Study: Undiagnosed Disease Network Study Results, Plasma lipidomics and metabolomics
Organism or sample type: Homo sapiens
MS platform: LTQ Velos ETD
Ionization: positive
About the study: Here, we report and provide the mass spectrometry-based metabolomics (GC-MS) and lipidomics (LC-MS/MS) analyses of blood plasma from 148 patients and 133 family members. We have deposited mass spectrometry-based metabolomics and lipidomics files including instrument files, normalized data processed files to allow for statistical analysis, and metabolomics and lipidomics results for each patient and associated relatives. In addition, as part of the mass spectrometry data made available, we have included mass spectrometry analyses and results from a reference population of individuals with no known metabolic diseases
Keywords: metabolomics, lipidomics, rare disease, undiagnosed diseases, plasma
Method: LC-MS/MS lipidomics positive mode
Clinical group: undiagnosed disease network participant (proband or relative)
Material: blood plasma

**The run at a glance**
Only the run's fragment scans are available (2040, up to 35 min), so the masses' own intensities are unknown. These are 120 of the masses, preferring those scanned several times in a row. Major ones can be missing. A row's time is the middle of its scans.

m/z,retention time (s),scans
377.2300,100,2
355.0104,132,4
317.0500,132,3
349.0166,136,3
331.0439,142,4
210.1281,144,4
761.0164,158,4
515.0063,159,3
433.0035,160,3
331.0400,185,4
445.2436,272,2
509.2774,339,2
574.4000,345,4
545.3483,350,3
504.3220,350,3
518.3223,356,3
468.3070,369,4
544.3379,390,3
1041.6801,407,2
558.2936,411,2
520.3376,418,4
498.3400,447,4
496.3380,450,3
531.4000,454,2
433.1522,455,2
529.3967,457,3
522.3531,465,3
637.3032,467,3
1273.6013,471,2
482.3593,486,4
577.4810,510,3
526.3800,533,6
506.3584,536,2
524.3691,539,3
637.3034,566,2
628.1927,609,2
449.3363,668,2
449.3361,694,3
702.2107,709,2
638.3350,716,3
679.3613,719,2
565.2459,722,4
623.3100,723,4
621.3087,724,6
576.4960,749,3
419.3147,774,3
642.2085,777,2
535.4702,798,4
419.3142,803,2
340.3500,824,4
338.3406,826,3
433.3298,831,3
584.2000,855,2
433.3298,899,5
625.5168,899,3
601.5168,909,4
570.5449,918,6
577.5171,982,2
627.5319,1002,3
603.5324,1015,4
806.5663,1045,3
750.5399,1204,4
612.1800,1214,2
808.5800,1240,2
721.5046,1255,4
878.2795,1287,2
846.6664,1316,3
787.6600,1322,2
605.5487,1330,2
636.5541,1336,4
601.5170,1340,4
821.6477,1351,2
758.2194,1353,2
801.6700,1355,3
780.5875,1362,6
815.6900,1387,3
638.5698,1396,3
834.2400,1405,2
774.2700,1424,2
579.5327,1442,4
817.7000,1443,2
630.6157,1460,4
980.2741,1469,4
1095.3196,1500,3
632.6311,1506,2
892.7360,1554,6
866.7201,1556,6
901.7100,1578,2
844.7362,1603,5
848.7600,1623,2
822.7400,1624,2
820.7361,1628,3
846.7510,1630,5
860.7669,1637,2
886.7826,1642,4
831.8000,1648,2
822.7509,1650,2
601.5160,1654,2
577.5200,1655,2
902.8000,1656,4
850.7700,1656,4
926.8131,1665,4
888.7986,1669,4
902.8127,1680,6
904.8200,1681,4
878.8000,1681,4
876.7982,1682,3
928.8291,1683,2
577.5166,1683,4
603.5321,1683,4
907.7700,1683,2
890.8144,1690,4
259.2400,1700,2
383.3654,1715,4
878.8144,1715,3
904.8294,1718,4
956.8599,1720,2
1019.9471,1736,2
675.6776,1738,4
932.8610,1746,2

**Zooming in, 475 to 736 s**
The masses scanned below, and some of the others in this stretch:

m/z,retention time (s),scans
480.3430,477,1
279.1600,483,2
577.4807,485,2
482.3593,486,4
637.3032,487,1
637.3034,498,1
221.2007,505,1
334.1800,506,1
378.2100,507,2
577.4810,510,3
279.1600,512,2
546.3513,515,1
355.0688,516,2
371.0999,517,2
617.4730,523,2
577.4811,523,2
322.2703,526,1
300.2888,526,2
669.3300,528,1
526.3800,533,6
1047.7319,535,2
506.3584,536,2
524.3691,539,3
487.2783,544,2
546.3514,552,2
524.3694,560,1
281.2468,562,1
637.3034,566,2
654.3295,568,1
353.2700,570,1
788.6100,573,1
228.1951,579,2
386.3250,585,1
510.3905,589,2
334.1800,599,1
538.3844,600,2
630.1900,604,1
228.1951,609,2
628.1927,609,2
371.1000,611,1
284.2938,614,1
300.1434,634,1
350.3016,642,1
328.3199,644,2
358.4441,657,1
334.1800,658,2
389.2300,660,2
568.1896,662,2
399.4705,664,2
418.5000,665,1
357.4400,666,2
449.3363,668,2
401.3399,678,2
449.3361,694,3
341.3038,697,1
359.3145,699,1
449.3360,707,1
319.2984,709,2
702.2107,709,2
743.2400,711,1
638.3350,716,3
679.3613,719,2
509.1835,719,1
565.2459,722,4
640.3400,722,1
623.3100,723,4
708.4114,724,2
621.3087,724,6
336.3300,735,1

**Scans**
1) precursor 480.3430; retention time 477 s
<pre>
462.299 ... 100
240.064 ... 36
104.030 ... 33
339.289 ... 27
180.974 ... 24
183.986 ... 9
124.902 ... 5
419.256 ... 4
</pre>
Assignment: Tentative composition C24H51NO6P+. This scan alone may not settle the call.

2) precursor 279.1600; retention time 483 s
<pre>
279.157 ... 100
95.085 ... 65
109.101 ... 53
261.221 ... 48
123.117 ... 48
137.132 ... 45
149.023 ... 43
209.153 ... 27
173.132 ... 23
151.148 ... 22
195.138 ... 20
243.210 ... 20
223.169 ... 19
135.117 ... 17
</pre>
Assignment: Small ions: 173.132 C13H17+, 151.148 C11H19+, 137.132 C10H17+, 135.117 C10H15+, 123.117 C9H15+, 109.101 C8H13+, 95.085 C7H11+.

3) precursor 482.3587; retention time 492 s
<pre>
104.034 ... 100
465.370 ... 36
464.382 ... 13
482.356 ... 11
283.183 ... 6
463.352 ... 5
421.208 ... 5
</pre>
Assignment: Likely the lipid LPC O-16:0 (C24H52NO6P, [M+H]+). This scan alone may not settle the call.
Peaks:
  482.356 = C24H53NO6P+ (precursor)
  104.034 = C3H6NO3+

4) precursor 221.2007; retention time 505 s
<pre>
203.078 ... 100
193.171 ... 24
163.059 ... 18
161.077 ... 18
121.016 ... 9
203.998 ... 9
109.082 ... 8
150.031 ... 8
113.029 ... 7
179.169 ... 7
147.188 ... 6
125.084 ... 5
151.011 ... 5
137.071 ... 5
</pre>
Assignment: Losses from the precursor: C2H4 to 193.171.

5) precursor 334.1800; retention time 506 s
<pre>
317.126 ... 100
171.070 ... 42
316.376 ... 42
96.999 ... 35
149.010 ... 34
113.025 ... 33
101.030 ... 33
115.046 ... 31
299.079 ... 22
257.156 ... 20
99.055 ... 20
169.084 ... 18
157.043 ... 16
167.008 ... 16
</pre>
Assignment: Small ions: 99.055 C4H7N2O+.

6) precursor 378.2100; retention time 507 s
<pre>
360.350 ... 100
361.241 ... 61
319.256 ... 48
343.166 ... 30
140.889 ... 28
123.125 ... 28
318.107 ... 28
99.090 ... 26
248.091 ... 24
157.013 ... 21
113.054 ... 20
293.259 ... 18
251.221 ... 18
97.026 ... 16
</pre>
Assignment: Small ions: 157.013 C6H5O5+.

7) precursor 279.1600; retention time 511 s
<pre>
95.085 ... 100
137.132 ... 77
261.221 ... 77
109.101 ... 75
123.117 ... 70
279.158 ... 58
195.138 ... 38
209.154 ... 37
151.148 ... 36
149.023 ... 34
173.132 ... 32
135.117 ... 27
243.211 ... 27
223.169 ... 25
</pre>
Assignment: Small ions: 173.132 C13H17+, 151.148 C11H19+, 137.132 C10H17+, 135.117 C10H15+, 123.117 C9H15+, 109.101 C8H13+, 95.085 C7H11+.

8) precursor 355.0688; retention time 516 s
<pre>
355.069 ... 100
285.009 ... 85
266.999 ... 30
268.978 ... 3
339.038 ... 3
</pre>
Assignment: Likely siloxane background ion.

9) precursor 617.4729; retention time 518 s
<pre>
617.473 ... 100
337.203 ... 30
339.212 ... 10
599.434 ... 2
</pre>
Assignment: Tentative composition C36H66NaO6+. This scan alone may not settle the call.

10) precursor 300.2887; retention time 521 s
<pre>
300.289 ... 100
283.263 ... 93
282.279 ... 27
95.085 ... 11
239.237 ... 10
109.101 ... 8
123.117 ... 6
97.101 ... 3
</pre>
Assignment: Likely Palmitoylethanolamide, CCCCCCCCCCCCCCCC(=O)NCCO or a close isomer (C18H37NO2, [M+H]+). Likely class: Organonitrogen compounds.
Peaks:
  300.289 = C18H38NO2+ (precursor)
  283.263 = C18H35O2+ loss of NH3
  282.279 = C18H36NO+ loss of H2O
  239.237 = C16H31O+ loss of C2H7NO
  123.117 = C9H15+
  109.101 = C8H13+
  95.085 = C7H11+

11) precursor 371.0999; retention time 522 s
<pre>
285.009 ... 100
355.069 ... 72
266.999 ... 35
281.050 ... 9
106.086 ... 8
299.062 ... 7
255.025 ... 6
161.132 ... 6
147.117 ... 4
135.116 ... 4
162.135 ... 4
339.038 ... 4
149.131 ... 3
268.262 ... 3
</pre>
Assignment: Likely siloxane background ion.

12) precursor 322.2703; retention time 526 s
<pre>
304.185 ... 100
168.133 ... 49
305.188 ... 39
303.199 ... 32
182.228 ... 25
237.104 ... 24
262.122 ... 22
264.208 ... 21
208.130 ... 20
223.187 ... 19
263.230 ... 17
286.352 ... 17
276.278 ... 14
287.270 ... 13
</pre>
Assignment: Appears at about the same time as scan 10, and the two masses fit one molecule, C18H37NO2, as [M+H]+ there and [M+Na]+ here. So this ion is probably C18H37NNaO2+.

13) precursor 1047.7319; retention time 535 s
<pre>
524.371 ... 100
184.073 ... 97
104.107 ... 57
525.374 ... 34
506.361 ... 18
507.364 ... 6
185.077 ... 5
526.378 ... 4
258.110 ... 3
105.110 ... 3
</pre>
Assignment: The ion is C52H109N2O14P2+. Likely class: Glycerophospholipids.
Peaks:
  184.073 = C5H15NO4P+
  104.107 = C5H14NO+

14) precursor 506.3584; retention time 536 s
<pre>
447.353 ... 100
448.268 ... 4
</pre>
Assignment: The ion is C26H53NO6P+. This scan alone may not settle the call.

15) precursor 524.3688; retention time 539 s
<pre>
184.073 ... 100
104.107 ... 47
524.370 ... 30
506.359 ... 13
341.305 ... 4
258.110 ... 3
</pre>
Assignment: [M+H]+ of LPC 18:0, C26H54NO7P (rule-based lipid annotation). The spectrum gives chain length, not branching or attachment site.
Peaks:
  524.370 = C26H55NO7P+ (precursor)
  506.359 = C26H53NO6P+ loss of H2O
  184.073 = C5H15NO4P+
  104.107 = C5H14NO+

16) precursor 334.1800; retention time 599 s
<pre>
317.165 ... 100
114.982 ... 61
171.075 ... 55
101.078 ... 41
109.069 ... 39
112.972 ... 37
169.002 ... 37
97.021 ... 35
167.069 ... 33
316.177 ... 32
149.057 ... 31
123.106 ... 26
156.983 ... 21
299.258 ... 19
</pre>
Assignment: No confident match or formula.

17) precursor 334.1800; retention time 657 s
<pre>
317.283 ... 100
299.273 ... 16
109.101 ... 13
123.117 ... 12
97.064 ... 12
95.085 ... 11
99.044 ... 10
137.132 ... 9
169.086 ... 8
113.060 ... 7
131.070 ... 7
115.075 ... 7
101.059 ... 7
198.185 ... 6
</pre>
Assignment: Small ions: 169.086 C9H13O3+, 137.132 C10H17+, 131.070 C6H11O3+, 123.117 C9H15+, 115.075 C6H11O2+, 113.060 C6H9O2+, 109.101 C8H13+, 99.044 C5H7O2+, 97.064 C6H9O+, 95.085 C7H11+.

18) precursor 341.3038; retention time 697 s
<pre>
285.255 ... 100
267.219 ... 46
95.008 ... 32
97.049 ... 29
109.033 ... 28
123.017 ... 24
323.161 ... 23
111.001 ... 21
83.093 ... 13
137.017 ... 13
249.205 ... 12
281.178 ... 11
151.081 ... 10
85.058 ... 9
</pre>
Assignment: The ion is C21H41O3+. This scan alone may not settle the call. Much of the strong signal is not assigned to this ion.

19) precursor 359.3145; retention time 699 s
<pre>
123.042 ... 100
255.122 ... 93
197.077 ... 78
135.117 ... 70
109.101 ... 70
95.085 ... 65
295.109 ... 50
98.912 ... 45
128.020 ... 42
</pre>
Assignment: Tentative composition C21H43O4+.

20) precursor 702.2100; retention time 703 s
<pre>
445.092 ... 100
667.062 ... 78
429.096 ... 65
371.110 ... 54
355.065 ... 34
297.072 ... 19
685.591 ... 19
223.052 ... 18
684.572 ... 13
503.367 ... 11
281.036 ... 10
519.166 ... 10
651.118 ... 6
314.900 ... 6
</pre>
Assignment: Likely siloxane background ion. This scan alone may not settle the call.

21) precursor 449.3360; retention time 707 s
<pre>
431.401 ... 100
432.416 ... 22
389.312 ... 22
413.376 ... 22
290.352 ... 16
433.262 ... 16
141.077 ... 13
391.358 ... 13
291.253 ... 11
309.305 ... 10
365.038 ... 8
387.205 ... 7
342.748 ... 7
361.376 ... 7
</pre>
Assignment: Tentative composition C26H45N2O4+. This scan alone may not settle the call. Much of the strong signal is not assigned to this ion.

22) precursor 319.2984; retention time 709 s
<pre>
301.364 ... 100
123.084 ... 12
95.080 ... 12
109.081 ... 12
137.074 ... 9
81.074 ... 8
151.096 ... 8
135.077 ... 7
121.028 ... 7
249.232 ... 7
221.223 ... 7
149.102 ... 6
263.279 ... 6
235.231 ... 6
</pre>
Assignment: The ion is C22H39O+. This scan alone may not settle the call. Much of the strong signal is not assigned to this ion.

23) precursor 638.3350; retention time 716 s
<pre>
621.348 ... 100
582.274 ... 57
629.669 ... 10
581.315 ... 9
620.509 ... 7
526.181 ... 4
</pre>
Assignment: Tentative composition C33H54NO7P2+. This ion alone may not settle the call. Much of the strong signal is not assigned to this ion.

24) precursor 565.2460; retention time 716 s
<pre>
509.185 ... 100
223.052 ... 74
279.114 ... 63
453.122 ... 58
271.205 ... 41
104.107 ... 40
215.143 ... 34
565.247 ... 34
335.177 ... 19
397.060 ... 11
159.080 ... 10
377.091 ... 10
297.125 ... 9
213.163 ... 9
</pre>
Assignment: Tentative composition C29H43O7P2+.
Peaks:
  565.247 = C29H43O7P2+ (precursor)
  509.185 = C25H35O7P2+ loss of C4H8
  453.122 = C21H27O7P2+
  397.060 = C17H19O7P2+
  377.091 = C15H23O7P2+
  335.177 = C19H28O3P+
  297.125 = C15H22O4P+
  279.114 = C15H20O3P+
  271.205 = C19H27O+
  223.052 = C11H12O3P+
  215.143 = C15H19O+
  213.163 = C16H21+
  159.080 = C11H11O+

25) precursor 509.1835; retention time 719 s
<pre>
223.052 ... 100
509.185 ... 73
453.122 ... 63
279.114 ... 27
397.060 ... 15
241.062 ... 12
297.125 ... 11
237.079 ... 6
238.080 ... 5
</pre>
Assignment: Likely metal adduct ion.

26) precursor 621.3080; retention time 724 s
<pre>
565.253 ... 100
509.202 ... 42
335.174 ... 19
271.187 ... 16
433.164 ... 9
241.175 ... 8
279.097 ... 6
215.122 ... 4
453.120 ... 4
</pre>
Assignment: The ion is C33H51O7P2+. This scan alone may not settle the call. Much of the strong signal is not assigned to this ion.

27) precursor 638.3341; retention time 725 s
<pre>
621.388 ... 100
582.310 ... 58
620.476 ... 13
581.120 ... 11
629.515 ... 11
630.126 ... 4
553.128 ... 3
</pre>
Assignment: The ion is C33H54NO7P2+. This ion alone may not settle the call. Much of the strong signal is not assigned to this ion.

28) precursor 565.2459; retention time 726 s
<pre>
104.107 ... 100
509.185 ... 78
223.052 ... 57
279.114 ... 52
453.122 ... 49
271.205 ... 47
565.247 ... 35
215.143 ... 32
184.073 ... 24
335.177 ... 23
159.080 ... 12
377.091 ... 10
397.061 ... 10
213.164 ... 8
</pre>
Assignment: Losses from the precursor: C4H8 to 509.185. Small ions: 104.107 C5H14NO+. Possible markers: 104.107 (choline).

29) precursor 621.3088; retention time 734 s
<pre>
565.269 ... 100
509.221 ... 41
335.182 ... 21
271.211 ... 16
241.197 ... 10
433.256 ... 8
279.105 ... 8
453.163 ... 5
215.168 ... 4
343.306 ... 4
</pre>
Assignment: The ion is C33H51O7P2+. This scan alone may not settle the call. Much of the strong signal is not assigned to this ion.

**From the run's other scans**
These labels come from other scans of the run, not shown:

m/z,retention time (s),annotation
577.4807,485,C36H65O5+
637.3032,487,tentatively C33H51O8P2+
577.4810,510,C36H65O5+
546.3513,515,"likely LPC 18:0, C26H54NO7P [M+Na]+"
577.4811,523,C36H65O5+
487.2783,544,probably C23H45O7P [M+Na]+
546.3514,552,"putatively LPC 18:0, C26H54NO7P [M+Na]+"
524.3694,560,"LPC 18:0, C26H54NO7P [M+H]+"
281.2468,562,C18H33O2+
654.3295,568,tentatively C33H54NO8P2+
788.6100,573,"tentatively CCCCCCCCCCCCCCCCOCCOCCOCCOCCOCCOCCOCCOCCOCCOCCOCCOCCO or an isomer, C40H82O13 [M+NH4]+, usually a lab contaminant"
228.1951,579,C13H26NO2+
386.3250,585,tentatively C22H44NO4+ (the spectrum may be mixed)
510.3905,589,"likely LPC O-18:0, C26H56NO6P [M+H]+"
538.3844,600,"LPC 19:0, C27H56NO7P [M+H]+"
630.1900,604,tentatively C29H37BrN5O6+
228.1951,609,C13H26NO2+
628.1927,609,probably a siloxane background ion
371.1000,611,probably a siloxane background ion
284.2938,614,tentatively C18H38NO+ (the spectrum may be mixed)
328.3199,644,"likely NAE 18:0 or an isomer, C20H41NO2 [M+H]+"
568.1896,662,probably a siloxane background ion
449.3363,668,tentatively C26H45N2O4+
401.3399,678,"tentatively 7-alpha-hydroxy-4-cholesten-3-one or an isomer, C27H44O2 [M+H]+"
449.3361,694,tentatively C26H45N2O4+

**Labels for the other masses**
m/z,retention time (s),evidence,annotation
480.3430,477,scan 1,tentatively C24H51NO6P+
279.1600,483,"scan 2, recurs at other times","unlabelled (perhaps background, or a peak's tail)"
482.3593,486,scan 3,"likely LPC O-16:0, C24H52NO6P [M+H]+"
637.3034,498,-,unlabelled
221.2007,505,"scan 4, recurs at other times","unlabelled (perhaps background, or a peak's tail)"
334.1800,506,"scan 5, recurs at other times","unlabelled (perhaps background, or a peak's tail)"
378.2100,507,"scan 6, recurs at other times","unlabelled (perhaps background, or a peak's tail)"
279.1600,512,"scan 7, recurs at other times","unlabelled (perhaps background, or a peak's tail)"
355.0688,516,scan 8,probably a siloxane background ion
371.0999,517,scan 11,probably a siloxane background ion
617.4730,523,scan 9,tentatively C36H66NaO6+
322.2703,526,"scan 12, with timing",probably [M+Na]+ of the molecule that gives 300.2888 (likely Palmitoylethanolamide or an isomer)
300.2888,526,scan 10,"likely Palmitoylethanolamide or an isomer, C18H37NO2 [M+H]+"
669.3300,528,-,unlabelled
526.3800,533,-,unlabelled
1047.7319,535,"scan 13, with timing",probably [2M+H]+ of the molecule that gives 524.3691 (LPC 18:0)
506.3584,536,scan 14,probably C26H53NO6P+
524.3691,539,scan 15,"LPC 18:0, C26H54NO7P [M+H]+"
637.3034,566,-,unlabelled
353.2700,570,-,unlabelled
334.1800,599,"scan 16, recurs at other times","unlabelled (perhaps background, or a peak's tail)"
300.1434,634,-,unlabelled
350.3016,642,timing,probably [M+Na]+ of the molecule that gives 328.3199 (likely NAE 18:0 or an isomer)
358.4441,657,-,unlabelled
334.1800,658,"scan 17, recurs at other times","unlabelled (perhaps background, or a peak's tail)"
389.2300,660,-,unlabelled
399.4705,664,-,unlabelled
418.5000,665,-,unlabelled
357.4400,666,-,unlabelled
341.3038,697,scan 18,probably C21H41O3+ (the spectrum may be mixed)
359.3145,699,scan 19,tentatively C21H43O4+
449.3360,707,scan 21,tentatively C26H45N2O4+ (the spectrum may be mixed)
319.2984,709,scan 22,probably C22H39O+ (the spectrum may be mixed)
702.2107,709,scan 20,probably a siloxane background ion
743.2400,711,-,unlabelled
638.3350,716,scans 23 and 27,tentatively C33H54NO7P2+ (the spectrum may be mixed)
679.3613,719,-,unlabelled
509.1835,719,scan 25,probably a metal adduct ion
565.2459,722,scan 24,tentatively C29H43O7P2+
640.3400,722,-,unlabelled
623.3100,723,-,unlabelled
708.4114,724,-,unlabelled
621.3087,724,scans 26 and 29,probably C33H51O7P2+ (the spectrum may be mixed)
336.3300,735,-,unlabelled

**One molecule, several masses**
- At 526 s, 2 masses probably come from one molecule, likely Palmitoylethanolamide or an isomer (C18H37NO2): 300.2888 [M+H]+ and 322.2703 [M+Na]+.
- At 539 s, 2 masses probably come from one molecule, LPC 18:0 (C26H54NO7P): 524.3691 [M+H]+ and 1047.7319 [2M+H]+.
- At 644 s, 2 masses probably come from one molecule, likely NAE 18:0 or an isomer (C20H41NO2): 328.3199 [M+H]+ and 350.3016 [M+Na]+.